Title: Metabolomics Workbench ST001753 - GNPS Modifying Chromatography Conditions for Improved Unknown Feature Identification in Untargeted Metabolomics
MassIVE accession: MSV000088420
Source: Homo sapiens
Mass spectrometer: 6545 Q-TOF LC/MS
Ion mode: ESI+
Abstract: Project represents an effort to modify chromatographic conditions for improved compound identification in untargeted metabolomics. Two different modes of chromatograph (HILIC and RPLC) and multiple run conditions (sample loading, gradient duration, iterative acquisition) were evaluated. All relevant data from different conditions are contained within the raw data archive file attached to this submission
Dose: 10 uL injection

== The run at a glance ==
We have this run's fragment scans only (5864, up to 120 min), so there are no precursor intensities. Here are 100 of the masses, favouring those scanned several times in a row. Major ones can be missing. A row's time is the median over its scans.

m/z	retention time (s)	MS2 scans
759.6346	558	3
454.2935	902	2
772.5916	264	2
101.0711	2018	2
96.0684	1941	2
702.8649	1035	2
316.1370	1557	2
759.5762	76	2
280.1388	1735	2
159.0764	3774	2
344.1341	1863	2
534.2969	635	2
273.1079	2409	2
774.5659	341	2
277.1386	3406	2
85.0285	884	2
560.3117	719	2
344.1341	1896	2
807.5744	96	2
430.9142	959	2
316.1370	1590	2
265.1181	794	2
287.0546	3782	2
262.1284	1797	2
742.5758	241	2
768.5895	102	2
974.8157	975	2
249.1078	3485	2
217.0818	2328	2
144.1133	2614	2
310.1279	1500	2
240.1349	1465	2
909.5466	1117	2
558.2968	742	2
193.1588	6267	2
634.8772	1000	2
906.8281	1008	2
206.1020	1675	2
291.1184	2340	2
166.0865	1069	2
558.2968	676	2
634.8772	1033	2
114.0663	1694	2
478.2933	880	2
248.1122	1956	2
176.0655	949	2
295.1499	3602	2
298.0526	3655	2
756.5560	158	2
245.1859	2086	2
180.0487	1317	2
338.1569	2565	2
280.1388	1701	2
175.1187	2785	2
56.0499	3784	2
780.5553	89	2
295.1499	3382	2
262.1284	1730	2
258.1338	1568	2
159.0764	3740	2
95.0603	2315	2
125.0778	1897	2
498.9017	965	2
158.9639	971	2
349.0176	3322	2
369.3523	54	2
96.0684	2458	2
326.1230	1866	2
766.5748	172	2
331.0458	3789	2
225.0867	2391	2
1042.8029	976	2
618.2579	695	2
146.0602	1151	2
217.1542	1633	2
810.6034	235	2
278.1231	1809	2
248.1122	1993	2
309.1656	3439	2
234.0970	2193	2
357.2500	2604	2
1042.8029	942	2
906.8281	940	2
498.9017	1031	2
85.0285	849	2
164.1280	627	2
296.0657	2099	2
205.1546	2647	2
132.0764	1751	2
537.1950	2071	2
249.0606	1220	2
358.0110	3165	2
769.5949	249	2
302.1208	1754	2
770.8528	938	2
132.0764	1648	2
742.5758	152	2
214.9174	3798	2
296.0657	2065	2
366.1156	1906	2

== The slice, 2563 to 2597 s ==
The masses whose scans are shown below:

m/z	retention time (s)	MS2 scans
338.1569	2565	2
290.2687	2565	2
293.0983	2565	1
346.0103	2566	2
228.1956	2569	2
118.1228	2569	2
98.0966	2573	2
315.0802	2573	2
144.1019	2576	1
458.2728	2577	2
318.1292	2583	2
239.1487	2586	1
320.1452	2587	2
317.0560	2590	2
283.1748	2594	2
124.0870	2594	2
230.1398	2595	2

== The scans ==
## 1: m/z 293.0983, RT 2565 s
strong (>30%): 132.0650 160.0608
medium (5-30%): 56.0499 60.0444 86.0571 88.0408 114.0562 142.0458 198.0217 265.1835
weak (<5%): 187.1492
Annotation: Level 2: EDTA | C10H16N2O8 | [M+H]+ | O=C(O)CN(CCN(CC(=O)O)CC(=O)O)CC(=O)O Isomers are not excluded. Class: Organic acids and derivatives > Carboxylic acids and derivatives.
Peak assignments:
  56.0499: C3H6N+
  60.0444: C2H6NO+
  132.0650: C5H10NO3+
  160.0608: C6H10NO4+ (*CCN(CC(=O)O)CC(=O)O)

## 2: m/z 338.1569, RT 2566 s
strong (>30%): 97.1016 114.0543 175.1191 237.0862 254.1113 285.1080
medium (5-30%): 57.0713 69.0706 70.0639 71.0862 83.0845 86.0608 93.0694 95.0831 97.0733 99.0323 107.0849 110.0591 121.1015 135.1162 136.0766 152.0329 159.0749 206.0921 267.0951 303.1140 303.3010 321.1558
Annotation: Likely formula C12H23N3O8 ([M+H]+, ion C12H24N3O8+). This scan alone may not settle the call. Confidence 0.74.
Peak assignments:
  69.0706: C5H9+
  71.0862: C5H11+
  83.0845: C6H11+
  86.0608: C4H8NO+
  93.0694: C7H9+
  97.1016: C7H13+
  107.0849: C8H11+
  110.0591: C6H8NO+
  114.0543: C5H8NO2+
  121.1015: C9H13+
  135.1162: C10H15+
  206.0921: C10H12N3O2+
  237.0862: C11H13N2O4+
  285.1080: C12H17N2O6+ loss of 2 H2O + NH3

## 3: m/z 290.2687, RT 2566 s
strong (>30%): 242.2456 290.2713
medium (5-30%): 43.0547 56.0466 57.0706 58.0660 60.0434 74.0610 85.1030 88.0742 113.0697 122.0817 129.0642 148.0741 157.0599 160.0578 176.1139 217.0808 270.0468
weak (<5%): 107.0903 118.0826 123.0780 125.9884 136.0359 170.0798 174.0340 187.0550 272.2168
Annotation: Low-mass fragments fit 122.0817 C4H12NO3+, 60.0434 C2H6NO+, 57.0706 C4H9+, 43.0547 C3H7+.

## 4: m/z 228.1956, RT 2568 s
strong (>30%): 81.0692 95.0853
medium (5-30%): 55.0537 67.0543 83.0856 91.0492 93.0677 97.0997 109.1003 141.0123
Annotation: Ion formula C13H26NO2+; adduct and structure open. Confidence 1.00.
Peak assignments:
  55.0537: C4H7+
  67.0543: C5H7+
  81.0692: C6H9+
  83.0856: C6H11+
  95.0853: C7H11+
  109.1003: C8H13+

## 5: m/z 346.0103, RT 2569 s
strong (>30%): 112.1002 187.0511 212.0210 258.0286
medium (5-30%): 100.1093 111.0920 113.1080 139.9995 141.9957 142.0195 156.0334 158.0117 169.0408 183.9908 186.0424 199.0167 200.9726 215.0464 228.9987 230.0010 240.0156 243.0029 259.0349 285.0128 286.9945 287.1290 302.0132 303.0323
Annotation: Low-mass fragments fit 113.1080 C6H13N2+, 111.0920 C6H11N2+.

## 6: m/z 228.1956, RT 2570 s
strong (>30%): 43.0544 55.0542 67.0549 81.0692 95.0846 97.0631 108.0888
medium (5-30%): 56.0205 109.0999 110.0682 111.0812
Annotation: Ion formula C13H26NO2+; adduct and structure open. This scan alone may not settle the call. Confidence 0.97.
Peak assignments:
  43.0544: C3H7+
  55.0542: C4H7+
  67.0549: C5H7+
  81.0692: C6H9+
  95.0846: C7H11+
  111.0812: C7H11O+

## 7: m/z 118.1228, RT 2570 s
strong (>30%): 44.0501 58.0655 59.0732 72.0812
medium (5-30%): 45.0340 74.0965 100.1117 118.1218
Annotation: Likely N,N-Diethylethanolamine, CCN(CC)CCO (C6H15NO, [M+H]+). Confidence 0.80. Class: Organonitrogen compounds.
Candidates for C6H15NO [M+H]+, with the chance of each:
  N,N-Diethylethanolamine, CCN(CC)CCO: 0.80
  none of these: 0.20
Peak assignments:
  44.0501: C2H6N+ loss of C4H10O
  45.0340: C2H5O+ loss of C4H11N
  58.0655: C3H8N+ loss of C3H8O
  72.0812: C4H10N+ loss of C2H6O
  74.0965: C4H12N+ loss of C2H4O
  100.1117: C6H14N+ loss of H2O
  118.1218: precursor

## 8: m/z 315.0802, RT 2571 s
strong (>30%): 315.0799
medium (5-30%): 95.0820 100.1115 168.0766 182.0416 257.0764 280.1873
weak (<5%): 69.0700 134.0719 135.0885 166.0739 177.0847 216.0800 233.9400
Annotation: [M+Na]+ of C10H16N2O8; a weak lead is EDTA, O=C(O)CN(CCN(CC(=O)O)CC(=O)O)CC(=O)O or something close to it. Confidence 0.68. Class: Carboxylic acids and derivatives.
Candidates for C10H16N2O8 [M+Na]+, with the chance of each:
  EDTA, O=C(O)CN(CCN(CC(=O)O)CC(=O)O)CC(=O)O: 0.39
  3,4-diamino-3,4-bis(carboxymethyl)hexanedioic acid, NC(CC(=O)O)(CC(=O)O)C(N)(CC(=O)O)CC(=O)O: 0.04
  none of these: 0.57
Peak assignments:
  69.0700: C5H9+
  100.1115: C6H14N+
  135.0885: C6H12N2Na+
  166.0739: C8H10N2O2+•
  182.0416: C6H9NNaO4+
  257.0764: C10H13N2O6+
  315.0799: precursor

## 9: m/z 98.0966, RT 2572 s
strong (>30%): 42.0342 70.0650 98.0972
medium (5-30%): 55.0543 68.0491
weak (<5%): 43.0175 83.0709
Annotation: Ion formula C6H12N+; adduct and structure open. Confidence 1.00.
Candidates, with the chance of each:
  1-methylpiperidin-3-ol, CN1CCCC(O)C1 as [M+H-H2O]+: 0.10
  1-methyl-1-azoniabicyclo[3.1.0]hexane, C[N+]12CCCC1C2 as [M]+: 0.05
  1-ethyl-3,4-dihydro-2H-pyrrol-1-ium, CC[N+]1=CCCC1 as [M]+: 0.03
  none of these: 0.82
Peak assignments:
  42.0342: C2H4N+ loss of C4H8
  55.0543: C4H7+ loss of C2H5N
  68.0491: C4H6N+ loss of C2H6
  70.0650: C4H8N+ loss of C2H4
  98.0972: precursor

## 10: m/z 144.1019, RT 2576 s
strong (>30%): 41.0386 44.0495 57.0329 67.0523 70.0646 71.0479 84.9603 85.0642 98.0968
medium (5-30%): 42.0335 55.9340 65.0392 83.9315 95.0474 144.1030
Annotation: Ion formula C7H14NO2+; adduct and structure open. Confidence 0.99.
Peak assignments:
  41.0386: C3H5+
  42.0335: C2H4N+
  44.0495: C2H6N+
  57.0329: C3H5O+ loss of C4H9NO
  65.0392: C5H5+
  70.0646: C4H8N+ loss of C3H6O2
  85.0642: C5H9O+ loss of C2H5NO
  98.0968: C6H12N+ loss of CH2O2
  144.1030: precursor

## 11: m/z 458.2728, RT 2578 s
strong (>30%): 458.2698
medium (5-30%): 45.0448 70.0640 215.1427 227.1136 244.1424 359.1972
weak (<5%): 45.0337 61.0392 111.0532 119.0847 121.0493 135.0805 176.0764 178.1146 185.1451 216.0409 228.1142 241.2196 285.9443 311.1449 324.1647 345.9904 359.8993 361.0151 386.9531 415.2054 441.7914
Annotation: Likely formula C19H35N7O6 ([M+H]+, ion C19H36N7O6+). Confidence 0.92. Class: Polypeptides.
Candidates for C19H35N7O6 [M+H]+, with the chance of each:
  CC(C)C(NC(=O)C1CCCN1C(=O)C(CCCNC(=N)N)NC(=O)C(N)CO)C(=O)O (in silico): 0.16
  none of these: 0.84
Peak assignments:
  45.0337: C2H5O+
  119.0847: C9H11+
  121.0493: C4H9O4+
  135.0805: C9H11O+
  216.0409: C10H6N3O3+
  227.1136: C9H15N4O3+
  311.1449: C12H19N6O4+
  324.1647: C14H22N5O4+
  458.2698: precursor

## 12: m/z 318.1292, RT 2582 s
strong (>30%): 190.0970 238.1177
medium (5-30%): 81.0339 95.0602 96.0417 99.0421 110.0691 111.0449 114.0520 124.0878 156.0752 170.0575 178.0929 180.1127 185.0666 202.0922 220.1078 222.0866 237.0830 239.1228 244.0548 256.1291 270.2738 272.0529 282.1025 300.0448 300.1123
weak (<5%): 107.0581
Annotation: Likely formula C12H19N3O7 ([M+H]+, ion C12H20N3O7+). Confidence 0.94. Class: Carboxylic acids and derivatives.
Candidates for C12H19N3O7 [M+H]+, with the chance of each:
  <small>D</small>-Fructose-<small>L</small>-histidine, O=C(O)C(Cc1cnc[nH]1)NCC(=O)C(O)C(O)C(O)CO: 0.19
  N-(1-Deoxy-1-fructosyl)histidine, O=C(O)C(Cc1c[nH]cn1)NCC1(O)OC(CO)C(O)C1O: 0.12
  O=C(O)C(Cc1cnc[nH]1)NCC1(O)OCC(O)C(O)C1O: 0.05
  none of these: 0.64
Peak assignments:
  81.0339: C5H5O+
  95.0602: C5H7N2+
  111.0449: C6H7O2+
  180.1127: C9H14N3O+
  190.0970: C10H12N3O+
  220.1078: C11H14N3O2+
  222.0866: C10H12N3O3+
  238.1177: C11H16N3O3+ loss of CH4O4
  244.0548: C8H10N3O6+ loss of C4H10O
  256.1291: C11H18N3O4+ loss of CH2O3

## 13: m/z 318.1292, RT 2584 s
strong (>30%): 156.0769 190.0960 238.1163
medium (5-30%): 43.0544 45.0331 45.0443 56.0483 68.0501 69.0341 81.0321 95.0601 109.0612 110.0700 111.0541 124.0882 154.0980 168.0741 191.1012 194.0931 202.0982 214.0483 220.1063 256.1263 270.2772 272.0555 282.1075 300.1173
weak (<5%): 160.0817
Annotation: Likely formula C12H19N3O7 ([M+H]+, ion C12H20N3O7+). Confidence 0.95. Class: Carboxylic acids and derivatives.
Candidates for C12H19N3O7 [M+H]+, with the chance of each:
  <small>D</small>-Fructose-<small>L</small>-histidine, O=C(O)C(Cc1cnc[nH]1)NCC(=O)C(O)C(O)C(O)CO: 0.19
  N-(1-Deoxy-1-fructosyl)histidine, O=C(O)C(Cc1c[nH]cn1)NCC1(O)OC(CO)C(O)C1O: 0.12
  O=C(O)C(Cc1cnc[nH]1)NCC1(O)OCC(O)C(O)C1O: 0.05
  none of these: 0.64
Peak assignments:
  43.0544: C3H7+
  45.0331: C2H5O+
  68.0501: C4H6N+
  69.0341: C4H5O+
  95.0601: C5H7N2+
  109.0612: C2H9N2O3+
  154.0980: C7H12N3O+
  156.0769: C6H10N3O2+
  194.0931: C9H12N3O2+
  202.0982: C11H12N3O+
  282.1075: C12H16N3O5+ loss of 2 H2O
  300.1173: C12H18N3O6+ loss of H2O

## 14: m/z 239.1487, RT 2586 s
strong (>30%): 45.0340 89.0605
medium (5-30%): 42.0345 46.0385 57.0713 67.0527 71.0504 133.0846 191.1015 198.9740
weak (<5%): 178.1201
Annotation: [M+H]+ of C10H22O6; best candidate, uncertain: pentaethylene glycol, OCCOCCOCCOCCOCCO. Confidence 0.61. Class: Organooxygen compounds. This scan alone may not settle the call.
Candidates for C10H22O6 [M+H]+, with the chance of each:
  pentaethylene glycol, OCCOCCOCCOCCOCCO: 0.61
  none of these: 0.39
Peak assignments:
  45.0340: C2H5O+
  89.0605: C4H9O2+

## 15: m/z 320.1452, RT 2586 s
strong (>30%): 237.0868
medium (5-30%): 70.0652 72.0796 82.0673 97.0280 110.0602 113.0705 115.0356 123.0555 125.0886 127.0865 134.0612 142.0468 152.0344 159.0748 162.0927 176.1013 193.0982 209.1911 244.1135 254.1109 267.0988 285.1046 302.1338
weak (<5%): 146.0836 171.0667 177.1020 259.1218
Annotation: Ion formula C12H22N3O7+; adduct and structure open. Confidence 0.99.
Peak assignments:
  70.0652: C4H8N+
  97.0280: C5H5O2+
  110.0602: C6H8NO+
  113.0705: C5H9N2O+
  123.0555: C6H7N2O+
  127.0865: C6H11N2O+
  152.0344: C7H6NO3+
  177.1020: C10H13N2O+
  237.0868: C11H13N2O4+
  244.1135: C6H18N3O7+ loss of C6H4
  267.0988: C12H15N2O5+ loss of 2 H2O + NH3
  302.1338: C12H20N3O6+ loss of H2O

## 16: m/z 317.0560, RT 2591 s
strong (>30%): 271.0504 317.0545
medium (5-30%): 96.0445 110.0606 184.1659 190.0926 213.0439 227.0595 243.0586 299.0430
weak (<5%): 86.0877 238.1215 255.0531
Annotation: Losses from the precursor: CH2O2 to 271.0504. Low-mass fragments fit 110.0606 C6H8NO+, 96.0445 C5H6NO+. Formula candidates: C10H13N4O6S+ 0.28; C12H15Cl2N4O2+ 0.11.

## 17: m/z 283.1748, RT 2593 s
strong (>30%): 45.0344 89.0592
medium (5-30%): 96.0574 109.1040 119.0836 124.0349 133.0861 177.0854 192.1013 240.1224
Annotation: Low-mass fragments fit 133.0861 C6H13O3+, 89.0592 C4H9O2+. Often a marker: 133.0861 (polyethylene glycol unit), 89.0592 (polyethylene glycol unit); isomers are possible.

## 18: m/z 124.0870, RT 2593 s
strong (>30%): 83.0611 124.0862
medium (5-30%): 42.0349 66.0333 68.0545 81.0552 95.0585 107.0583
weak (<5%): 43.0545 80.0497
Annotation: Ion formula C6H10N3+; adduct and structure open. This scan alone may not settle the call.

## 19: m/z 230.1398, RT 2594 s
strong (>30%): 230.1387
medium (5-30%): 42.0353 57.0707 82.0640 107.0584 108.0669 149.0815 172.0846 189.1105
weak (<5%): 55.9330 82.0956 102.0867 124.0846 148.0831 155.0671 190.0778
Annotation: Ion formula C12H16N5+; adduct and structure open. This scan alone may not settle the call.

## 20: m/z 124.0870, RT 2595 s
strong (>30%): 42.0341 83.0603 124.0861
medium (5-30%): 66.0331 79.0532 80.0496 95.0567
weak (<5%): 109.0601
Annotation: Ion formula C6H10N3+; adduct and structure open. Possibly formed in the source. Confidence 0.98.
Peak assignments:
  42.0341: C2H4N+ loss of C4H6N2
  66.0331: C4H4N+ loss of C2H6N2
  80.0496: C5H6N+ loss of CH4N2
  83.0603: C4H7N2+ loss of C2H3N
  124.0861: precursor

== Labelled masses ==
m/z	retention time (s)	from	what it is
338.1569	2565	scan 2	probably C12H23N3O8 [M+H]+
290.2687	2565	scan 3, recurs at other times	unknown (perhaps background, or a peak's tail)
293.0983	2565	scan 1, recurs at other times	putatively EDTA, C10H16N2O8 [M+H]+, usually a lab contaminant (perhaps background, or a peak's tail)
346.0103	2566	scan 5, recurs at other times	unknown (perhaps background, or a peak's tail)
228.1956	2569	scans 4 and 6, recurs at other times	C13H26NO2+ (perhaps background, or a peak's tail)
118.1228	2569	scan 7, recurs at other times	likely N,N-Diethylethanolamine, C6H15NO [M+H]+, usually a lab contaminant (perhaps background, or a peak's tail)
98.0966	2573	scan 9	C6H12N+
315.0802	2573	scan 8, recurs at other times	tentatively EDTA or an isomer, C10H16N2O8 [M+Na]+, usually a lab contaminant (perhaps background, or a peak's tail)
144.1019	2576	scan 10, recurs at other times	C7H14NO2+ (perhaps background, or a peak's tail)
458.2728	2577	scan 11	probably C19H35N7O6 [M+H]+
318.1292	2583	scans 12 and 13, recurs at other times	probably C12H19N3O7 [M+H]+ (perhaps background, or a peak's tail)
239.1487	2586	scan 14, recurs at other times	tentatively pentaethylene glycol, C10H22O6 [M+H]+, usually a lab contaminant (perhaps background, or a peak's tail)
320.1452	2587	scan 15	C12H22N3O7+
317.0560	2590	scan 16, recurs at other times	unknown (perhaps background, or a peak's tail)
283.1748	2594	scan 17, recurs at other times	unknown (perhaps background, or a peak's tail)
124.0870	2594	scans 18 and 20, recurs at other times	probably C6H10N3+ (perhaps background, or a peak's tail)
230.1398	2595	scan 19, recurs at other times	probably C12H16N5+ (perhaps background, or a peak's tail)